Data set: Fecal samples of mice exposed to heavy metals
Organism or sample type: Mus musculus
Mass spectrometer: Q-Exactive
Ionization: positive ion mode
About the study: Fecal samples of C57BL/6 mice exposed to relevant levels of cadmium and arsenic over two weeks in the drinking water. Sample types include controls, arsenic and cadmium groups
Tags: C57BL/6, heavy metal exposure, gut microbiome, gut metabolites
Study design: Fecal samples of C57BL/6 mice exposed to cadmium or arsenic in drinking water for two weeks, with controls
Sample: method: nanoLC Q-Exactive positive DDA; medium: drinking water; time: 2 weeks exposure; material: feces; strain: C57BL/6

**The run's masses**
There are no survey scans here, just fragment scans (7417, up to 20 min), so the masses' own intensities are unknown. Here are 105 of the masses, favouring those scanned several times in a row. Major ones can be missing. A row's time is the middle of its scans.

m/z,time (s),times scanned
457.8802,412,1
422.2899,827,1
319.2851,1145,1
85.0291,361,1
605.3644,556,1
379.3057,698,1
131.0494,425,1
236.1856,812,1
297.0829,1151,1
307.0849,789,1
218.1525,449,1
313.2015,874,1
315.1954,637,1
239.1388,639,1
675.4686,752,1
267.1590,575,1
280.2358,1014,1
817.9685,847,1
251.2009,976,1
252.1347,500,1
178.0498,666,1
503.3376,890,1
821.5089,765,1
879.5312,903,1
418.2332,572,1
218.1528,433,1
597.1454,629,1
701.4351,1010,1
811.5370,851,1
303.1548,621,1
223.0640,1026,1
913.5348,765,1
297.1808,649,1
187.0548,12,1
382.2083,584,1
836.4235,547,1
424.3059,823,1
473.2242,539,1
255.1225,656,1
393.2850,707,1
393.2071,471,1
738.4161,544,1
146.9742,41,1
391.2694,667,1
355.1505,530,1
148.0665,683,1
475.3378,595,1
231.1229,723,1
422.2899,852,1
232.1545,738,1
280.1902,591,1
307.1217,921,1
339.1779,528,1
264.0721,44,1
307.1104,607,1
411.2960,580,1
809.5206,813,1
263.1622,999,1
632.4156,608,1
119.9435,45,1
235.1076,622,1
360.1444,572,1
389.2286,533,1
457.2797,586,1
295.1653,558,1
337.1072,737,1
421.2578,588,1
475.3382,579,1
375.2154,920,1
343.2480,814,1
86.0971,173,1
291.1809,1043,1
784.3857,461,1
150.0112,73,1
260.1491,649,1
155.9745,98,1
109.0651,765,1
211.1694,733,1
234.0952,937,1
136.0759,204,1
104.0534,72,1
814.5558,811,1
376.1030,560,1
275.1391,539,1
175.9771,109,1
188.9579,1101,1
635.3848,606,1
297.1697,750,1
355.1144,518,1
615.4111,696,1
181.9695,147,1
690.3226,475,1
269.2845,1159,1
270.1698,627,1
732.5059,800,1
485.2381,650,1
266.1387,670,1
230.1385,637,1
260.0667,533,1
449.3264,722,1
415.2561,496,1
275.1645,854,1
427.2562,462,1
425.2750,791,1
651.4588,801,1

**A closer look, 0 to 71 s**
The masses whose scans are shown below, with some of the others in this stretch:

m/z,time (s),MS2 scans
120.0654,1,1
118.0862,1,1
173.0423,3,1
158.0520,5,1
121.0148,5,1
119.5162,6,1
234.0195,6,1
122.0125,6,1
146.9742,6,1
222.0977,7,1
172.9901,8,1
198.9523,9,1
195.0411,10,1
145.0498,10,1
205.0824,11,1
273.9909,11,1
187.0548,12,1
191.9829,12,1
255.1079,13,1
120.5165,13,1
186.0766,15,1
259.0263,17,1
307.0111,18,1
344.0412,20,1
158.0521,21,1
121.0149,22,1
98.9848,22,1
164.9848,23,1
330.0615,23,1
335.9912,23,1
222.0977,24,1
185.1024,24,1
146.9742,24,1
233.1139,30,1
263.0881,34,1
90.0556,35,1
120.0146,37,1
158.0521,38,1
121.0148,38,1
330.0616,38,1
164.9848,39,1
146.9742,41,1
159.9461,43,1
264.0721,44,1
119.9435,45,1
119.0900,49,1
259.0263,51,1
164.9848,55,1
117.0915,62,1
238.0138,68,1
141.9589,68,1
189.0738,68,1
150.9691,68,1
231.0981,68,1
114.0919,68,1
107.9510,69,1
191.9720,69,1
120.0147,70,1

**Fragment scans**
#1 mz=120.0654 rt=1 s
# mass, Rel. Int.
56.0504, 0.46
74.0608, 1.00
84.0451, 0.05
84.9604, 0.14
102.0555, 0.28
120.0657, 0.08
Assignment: C4H10NO3+; most likely C4H9NO3 as [M+H]+. No structure assigned. (p = 1.00). Class: Carboxylic acids and derivatives.
Possible structures for C4H9NO3 [M+H]+ (probability): 16% threonine, CC(O)C(N)C(=O)O | 84% none of these
Peak formulas, by exact mass: 56.0504 C3H6N+ | 74.0608 C3H8NO+ | 84.0451 C4H6NO+ | 102.0555 C4H8NO2+ | 120.0657 C4H10NO3+ (precursor)

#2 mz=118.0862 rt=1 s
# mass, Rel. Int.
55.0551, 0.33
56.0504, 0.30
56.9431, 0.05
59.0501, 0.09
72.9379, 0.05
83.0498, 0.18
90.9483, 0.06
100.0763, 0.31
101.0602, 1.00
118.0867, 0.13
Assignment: [M+H]+ of C5H11NO2. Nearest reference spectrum 5-aminopentanoate, C(CN)CCC(=O)O; the fit is partial, so an isomer is as likely. Ambiguous: 3-Amino-2,2-dimethylpropanoic acid (CC(C)(CN)C(=O)O) fits too. Class: Organic acids and derivatives > Carboxylic acids and derivatives.
Peak formulas, by exact mass: 55.0551 C4H7+ | 56.0504 C3H6N+ | 59.0501 C3H7O+ | 83.0498 C5H7O+ | 100.0763 C5H10NO+ | 101.0602 C5H9O2+ | 118.0867 C5H12NO2+ (precursor)

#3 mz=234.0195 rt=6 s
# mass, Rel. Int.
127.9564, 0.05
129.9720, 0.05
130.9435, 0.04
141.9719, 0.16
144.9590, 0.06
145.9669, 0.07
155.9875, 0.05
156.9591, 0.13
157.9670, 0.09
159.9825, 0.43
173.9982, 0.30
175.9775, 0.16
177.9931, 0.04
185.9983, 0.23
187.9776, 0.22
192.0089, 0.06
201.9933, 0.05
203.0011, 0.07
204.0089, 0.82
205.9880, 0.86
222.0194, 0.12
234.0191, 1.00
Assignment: Reads as inorganic or metal-containing ion. (p = 0.80)

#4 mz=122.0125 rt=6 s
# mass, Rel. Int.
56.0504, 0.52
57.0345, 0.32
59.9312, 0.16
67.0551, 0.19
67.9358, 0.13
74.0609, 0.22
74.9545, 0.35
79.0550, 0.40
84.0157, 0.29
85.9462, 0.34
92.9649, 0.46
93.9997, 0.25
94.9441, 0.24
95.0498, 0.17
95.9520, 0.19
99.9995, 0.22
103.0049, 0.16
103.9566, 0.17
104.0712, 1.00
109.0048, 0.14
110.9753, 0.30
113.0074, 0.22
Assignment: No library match. No formula scored well. Low-mass fragments fit 57.0345 C3H5O+.

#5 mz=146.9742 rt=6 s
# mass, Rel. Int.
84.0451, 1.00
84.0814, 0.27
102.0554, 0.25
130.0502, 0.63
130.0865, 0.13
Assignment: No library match. No formula scored well.

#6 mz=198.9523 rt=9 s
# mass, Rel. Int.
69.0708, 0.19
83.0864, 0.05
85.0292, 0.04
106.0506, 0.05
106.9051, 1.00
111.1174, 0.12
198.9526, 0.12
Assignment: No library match. No formula scored well.

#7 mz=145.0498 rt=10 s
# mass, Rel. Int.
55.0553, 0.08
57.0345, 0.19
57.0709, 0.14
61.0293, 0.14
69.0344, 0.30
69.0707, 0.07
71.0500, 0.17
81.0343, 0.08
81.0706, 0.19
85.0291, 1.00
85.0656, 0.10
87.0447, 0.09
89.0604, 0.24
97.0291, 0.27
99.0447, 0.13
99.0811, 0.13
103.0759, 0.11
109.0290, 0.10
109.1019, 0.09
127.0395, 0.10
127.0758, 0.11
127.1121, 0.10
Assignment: Composition C6H9O4+; not identified further. (p = 1.00).
Peak formulas, by exact mass: 55.0553 C4H7+ | 57.0345 C3H5O+ | 57.0709 C4H9+ | 61.0293 C2H5O2+ | 69.0344 C4H5O+ | 71.0500 C4H7O+ | 81.0343 C5H5O+ | 85.0291 C4H5O2+ | 87.0447 C4H7O2+ | 89.0604 C4H9O2+ | 97.0291 C5H5O2+ | 99.0447 C5H7O2+ | 109.0290 C6H5O2+ | 127.0395 C6H7O3+

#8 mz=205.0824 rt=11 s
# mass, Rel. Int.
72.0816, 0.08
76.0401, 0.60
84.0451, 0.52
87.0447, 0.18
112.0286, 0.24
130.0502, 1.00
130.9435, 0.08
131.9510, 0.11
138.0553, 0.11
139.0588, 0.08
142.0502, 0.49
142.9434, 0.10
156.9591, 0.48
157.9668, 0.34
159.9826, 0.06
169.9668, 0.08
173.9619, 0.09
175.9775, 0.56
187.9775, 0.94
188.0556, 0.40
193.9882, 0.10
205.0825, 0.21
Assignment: C7H13N2O5+; most likely C7H12N2O5 as [M+H]+. No structure assigned. (p = 0.99). Class: Carboxylic acids and derivatives.
Possible structures for C7H12N2O5 [M+H]+ (probability): 20% Glutamylglycine, NC(CCC(=O)NCC(=O)O)C(=O)O | 80% none of these
Peak formulas, by exact mass: 72.0816 C4H10N+ | 76.0401 C2H6NO2+ | 84.0451 C4H6NO+ | 87.0447 C4H7O2+ | 130.0502 C5H8NO3+ | 142.0502 C6H8NO3+ | 188.0556 C7H10NO5+ | 205.0825 C7H13N2O5+ (precursor)

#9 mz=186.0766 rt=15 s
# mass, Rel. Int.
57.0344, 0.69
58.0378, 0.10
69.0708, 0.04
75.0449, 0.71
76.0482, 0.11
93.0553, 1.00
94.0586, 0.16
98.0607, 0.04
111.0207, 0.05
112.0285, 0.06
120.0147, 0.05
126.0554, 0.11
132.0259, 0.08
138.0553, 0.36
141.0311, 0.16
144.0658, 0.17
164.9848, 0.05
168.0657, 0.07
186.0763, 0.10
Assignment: Best ion formula, uncertain: C8H12NO4+. (p = 0.77).
Peak formulas, by exact mass: 57.0344 C3H5O+ | 69.0708 C5H9+ | 75.0449 C3H7O2+ | 93.0553 C3H9O3+ | 98.0607 C5H8NO+ | 126.0554 C6H8NO2+ | 138.0553 C7H8NO2+ | 144.0658 C6H10NO3+ | 168.0657 C8H10NO3+ | 186.0763 C8H12NO4+ (precursor)

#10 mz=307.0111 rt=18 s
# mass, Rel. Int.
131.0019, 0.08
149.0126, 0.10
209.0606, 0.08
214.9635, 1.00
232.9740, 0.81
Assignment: Reads as inorganic or metal-containing ion. (p = 0.80)

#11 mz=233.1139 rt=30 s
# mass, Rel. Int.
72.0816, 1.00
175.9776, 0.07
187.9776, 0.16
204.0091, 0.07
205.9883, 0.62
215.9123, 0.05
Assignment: C9H17N2O5+; most likely C9H16N2O5 as [M+H]+. No structure assigned. (p = 0.98). Class: Carboxylic acids and derivatives.
Possible structures for C9H16N2O5 [M+H]+ (probability): 43% H-val-asp-oh, CC(C)C(N)C(=O)NC(CC(=O)O)C(=O)O | 57% none of these
Peak formulas, by exact mass: 72.0816 C4H10N+

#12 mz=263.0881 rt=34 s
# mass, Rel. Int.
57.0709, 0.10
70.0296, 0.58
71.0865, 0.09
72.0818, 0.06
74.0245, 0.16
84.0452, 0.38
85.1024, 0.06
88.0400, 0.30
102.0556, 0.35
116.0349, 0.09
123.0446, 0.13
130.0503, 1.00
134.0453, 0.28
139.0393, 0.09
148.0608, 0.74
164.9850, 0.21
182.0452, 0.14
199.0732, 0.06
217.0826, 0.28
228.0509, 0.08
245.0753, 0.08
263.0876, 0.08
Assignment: C9H15N2O7+; most likely C9H14N2O7 as [M+H]+. No structure assigned. (p = 0.97).
Possible structures for C9H14N2O7 [M+H]+ (probability): 28% beta-Asp-Glu, NC(CC(=O)NC(CCC(=O)O)C(=O)O)C(=O)O | 4% Asp-Glu, NC(CC(=O)O)C(=O)NC(CCC(=O)O)C(=O)O | 68% none of these
Peak formulas, by exact mass: 57.0709 C4H9+ | 70.0296 C3H4NO+ | 71.0865 C5H11+ | 72.0818 C4H10N+ | 74.0245 C2H4NO2+ | 84.0452 C4H6NO+ | 85.1024 C6H13+ | 88.0400 C3H6NO2+ | 102.0556 C4H8NO2+ | 116.0349 C4H6NO3+ | 123.0446 C7H7O2+ | 130.0503 C5H8NO3+ | 134.0453 C4H8NO4+ | 139.0393 C7H7O3+ | 148.0608 C5H10NO4+ | 182.0452 C8H8NO4+ | 199.0732 C8H11N2O4+ | 217.0826 C8H13N2O5+ | 228.0509 C9H10NO6+ | 263.0876 C9H15N2O7+ (precursor)

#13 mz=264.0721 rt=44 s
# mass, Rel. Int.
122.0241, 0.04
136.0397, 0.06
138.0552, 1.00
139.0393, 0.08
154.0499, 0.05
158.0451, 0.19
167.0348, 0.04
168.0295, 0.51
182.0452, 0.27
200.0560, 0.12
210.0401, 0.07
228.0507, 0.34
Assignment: C9H14NO8+; most likely C9H13NO8 as [M+H]+. No structure assigned. (p = 0.99). Class: Carboxylic acids and derivatives.
Peak formulas, by exact mass: 122.0241 C6H4NO2+ | 136.0397 C7H6NO2+ | 138.0552 C7H8NO2+ | 139.0393 C7H7O3+ | 154.0499 C7H8NO3+ | 158.0451 C6H8NO4+ | 167.0348 C8H7O4+ | 168.0295 C7H6NO4+ | 182.0452 C8H8NO4+ | 200.0560 C8H10NO5+ | 210.0401 C9H8NO5+ | 228.0507 C9H10NO6+

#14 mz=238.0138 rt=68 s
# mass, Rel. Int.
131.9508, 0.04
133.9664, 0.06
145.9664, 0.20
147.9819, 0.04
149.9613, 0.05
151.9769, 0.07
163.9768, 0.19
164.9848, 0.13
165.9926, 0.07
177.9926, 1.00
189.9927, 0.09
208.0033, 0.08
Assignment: Reads as inorganic or metal-containing ion. (p = 0.80)

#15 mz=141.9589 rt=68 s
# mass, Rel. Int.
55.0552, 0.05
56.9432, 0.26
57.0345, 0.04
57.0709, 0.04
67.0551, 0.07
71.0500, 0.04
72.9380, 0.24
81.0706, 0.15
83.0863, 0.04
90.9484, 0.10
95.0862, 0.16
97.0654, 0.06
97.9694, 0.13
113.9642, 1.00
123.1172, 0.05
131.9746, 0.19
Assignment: Probably not a sample metabolite as such: iron adduct ion, FeC3H4NO2+. (p = 0.97)

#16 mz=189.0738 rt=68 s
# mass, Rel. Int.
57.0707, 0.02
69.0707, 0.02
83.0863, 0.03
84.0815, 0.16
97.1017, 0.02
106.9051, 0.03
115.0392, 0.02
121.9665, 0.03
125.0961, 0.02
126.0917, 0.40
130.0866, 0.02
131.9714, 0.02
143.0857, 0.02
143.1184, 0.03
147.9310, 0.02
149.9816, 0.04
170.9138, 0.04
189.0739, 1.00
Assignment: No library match. No formula scored well. Low-mass fragments fit 143.0857 C11H11+, 115.0392 C5H7O3+, 84.0815 C5H10N+, 57.0707 C4H9+. Possible markers: 84.0815 (lysine or pipecolate immonium).

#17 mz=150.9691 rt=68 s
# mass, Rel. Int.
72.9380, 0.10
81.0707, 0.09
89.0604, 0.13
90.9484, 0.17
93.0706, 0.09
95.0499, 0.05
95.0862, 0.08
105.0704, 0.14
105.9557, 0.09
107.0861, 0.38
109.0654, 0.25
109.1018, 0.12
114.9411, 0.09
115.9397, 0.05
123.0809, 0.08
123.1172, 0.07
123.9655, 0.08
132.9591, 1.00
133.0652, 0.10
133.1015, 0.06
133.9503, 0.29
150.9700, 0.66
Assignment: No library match. No formula scored well. Precursor loses H2O to 132.9591, C2H4O2 to 90.9484.

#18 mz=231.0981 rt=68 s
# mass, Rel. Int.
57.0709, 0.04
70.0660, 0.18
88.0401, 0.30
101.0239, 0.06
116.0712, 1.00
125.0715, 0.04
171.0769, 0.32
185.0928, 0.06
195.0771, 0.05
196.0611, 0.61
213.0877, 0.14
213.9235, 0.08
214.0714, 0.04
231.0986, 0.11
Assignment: [M+H]+ of C9H14N2O5; probably Aspartyl-proline, NC(CC(=O)O)C(=O)N1CCCC1C(=O)O or a near isomer. (p = 0.71). Class: Carboxylic acids and derivatives.
Peak formulas, by exact mass: 57.0709 C4H9+ | 70.0660 C4H8N+ | 88.0401 C3H6NO2+ | 101.0239 C4H5O3+ | 116.0712 C5H10NO2+ | 125.0715 C6H9N2O+ | 171.0769 C7H11N2O3+ | 185.0928 C8H13N2O3+ | 195.0771 C9H11N2O3+ | 196.0611 C9H10NO4+ | 213.0877 C9H13N2O4+ | 214.0714 C9H12NO5+ | 231.0986 C9H15N2O5+ (precursor)

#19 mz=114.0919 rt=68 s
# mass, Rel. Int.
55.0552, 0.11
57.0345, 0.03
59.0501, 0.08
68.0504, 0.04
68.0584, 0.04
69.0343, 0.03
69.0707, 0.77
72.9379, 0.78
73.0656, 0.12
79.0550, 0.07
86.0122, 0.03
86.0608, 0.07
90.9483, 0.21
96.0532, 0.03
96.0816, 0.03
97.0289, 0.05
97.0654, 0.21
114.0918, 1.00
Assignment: Composition C6H12NO+; not identified further. (p = 1.00).
Peak formulas, by exact mass: 55.0552 C4H7+ | 57.0345 C3H5O+ | 59.0501 C3H7O+ | 68.0504 C4H6N+ | 69.0343 C4H5O+ | 69.0707 C5H9+ | 73.0656 C4H9O+ | 79.0550 C6H7+ | 86.0608 C4H8NO+ | 96.0816 C6H10N+ | 97.0654 C6H9O+ | 114.0918 C6H12NO+ (precursor)

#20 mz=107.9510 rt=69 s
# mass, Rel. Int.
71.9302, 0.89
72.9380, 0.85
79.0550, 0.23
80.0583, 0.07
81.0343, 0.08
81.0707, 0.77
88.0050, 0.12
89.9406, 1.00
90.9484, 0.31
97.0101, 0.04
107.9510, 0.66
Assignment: Probably not a sample metabolite as such: iron adduct ion, FeH4O3+. (p = 0.97)

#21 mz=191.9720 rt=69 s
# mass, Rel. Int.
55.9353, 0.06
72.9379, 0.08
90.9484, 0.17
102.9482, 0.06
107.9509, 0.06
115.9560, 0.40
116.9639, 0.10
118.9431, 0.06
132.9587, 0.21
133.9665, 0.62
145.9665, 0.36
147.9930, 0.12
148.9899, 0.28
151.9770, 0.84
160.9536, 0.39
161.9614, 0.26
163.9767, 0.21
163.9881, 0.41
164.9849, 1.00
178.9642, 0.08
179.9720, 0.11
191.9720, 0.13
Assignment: Reads as inorganic or metal-containing ion. (p = 0.80)

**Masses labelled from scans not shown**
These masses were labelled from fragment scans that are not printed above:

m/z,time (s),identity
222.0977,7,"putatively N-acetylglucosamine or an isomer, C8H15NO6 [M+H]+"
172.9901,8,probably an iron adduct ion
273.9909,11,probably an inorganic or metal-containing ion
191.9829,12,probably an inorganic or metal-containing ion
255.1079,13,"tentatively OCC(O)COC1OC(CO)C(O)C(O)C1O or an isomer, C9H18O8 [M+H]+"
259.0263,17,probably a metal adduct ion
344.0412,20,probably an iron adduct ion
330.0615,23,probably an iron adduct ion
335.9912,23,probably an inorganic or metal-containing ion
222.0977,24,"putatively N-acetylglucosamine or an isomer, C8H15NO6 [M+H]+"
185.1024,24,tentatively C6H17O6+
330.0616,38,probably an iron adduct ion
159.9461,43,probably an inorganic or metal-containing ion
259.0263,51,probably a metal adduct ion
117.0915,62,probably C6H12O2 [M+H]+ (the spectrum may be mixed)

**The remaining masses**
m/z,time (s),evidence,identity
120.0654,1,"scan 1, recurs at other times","probably C4H9NO3 [M+H]+ (perhaps background, or a peak's tail)"
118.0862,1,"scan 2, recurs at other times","tentatively 5-aminopentanoate or an isomer, C5H11NO2 [M+H]+ (perhaps background, or a peak's tail)"
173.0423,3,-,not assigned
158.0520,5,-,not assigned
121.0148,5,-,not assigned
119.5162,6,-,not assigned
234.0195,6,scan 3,probably an inorganic or metal-containing ion
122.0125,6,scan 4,not assigned
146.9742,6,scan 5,not assigned
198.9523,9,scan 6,not assigned
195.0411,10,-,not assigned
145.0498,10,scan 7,C6H9O4+
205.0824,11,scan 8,probably C7H12N2O5 [M+H]+
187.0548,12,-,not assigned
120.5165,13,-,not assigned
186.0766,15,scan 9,tentatively C8H12NO4+
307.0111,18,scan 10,probably an inorganic or metal-containing ion
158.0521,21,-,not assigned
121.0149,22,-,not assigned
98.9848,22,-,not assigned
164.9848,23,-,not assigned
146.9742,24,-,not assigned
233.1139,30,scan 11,probably C9H16N2O5 [M+H]+
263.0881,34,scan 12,probably C9H14N2O7 [M+H]+
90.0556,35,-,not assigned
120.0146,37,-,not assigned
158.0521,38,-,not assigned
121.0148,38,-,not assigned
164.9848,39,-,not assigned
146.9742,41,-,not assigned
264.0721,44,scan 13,probably C9H13NO8 [M+H]+
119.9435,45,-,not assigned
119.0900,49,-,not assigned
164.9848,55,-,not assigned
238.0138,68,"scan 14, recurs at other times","probably an inorganic or metal-containing ion (perhaps background, or a peak's tail)"
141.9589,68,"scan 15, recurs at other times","probably an iron adduct ion (perhaps background, or a peak's tail)"
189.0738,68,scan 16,not assigned
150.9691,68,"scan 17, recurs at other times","not assigned (perhaps background, or a peak's tail)"
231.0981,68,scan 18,"likely Aspartyl-proline or an isomer, C9H14N2O5 [M+H]+"
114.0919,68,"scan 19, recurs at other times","C6H12NO+ (perhaps background, or a peak's tail)"
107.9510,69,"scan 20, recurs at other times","probably an iron adduct ion (perhaps background, or a peak's tail)"
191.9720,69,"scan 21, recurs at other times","probably an inorganic or metal-containing ion (perhaps background, or a peak's tail)"
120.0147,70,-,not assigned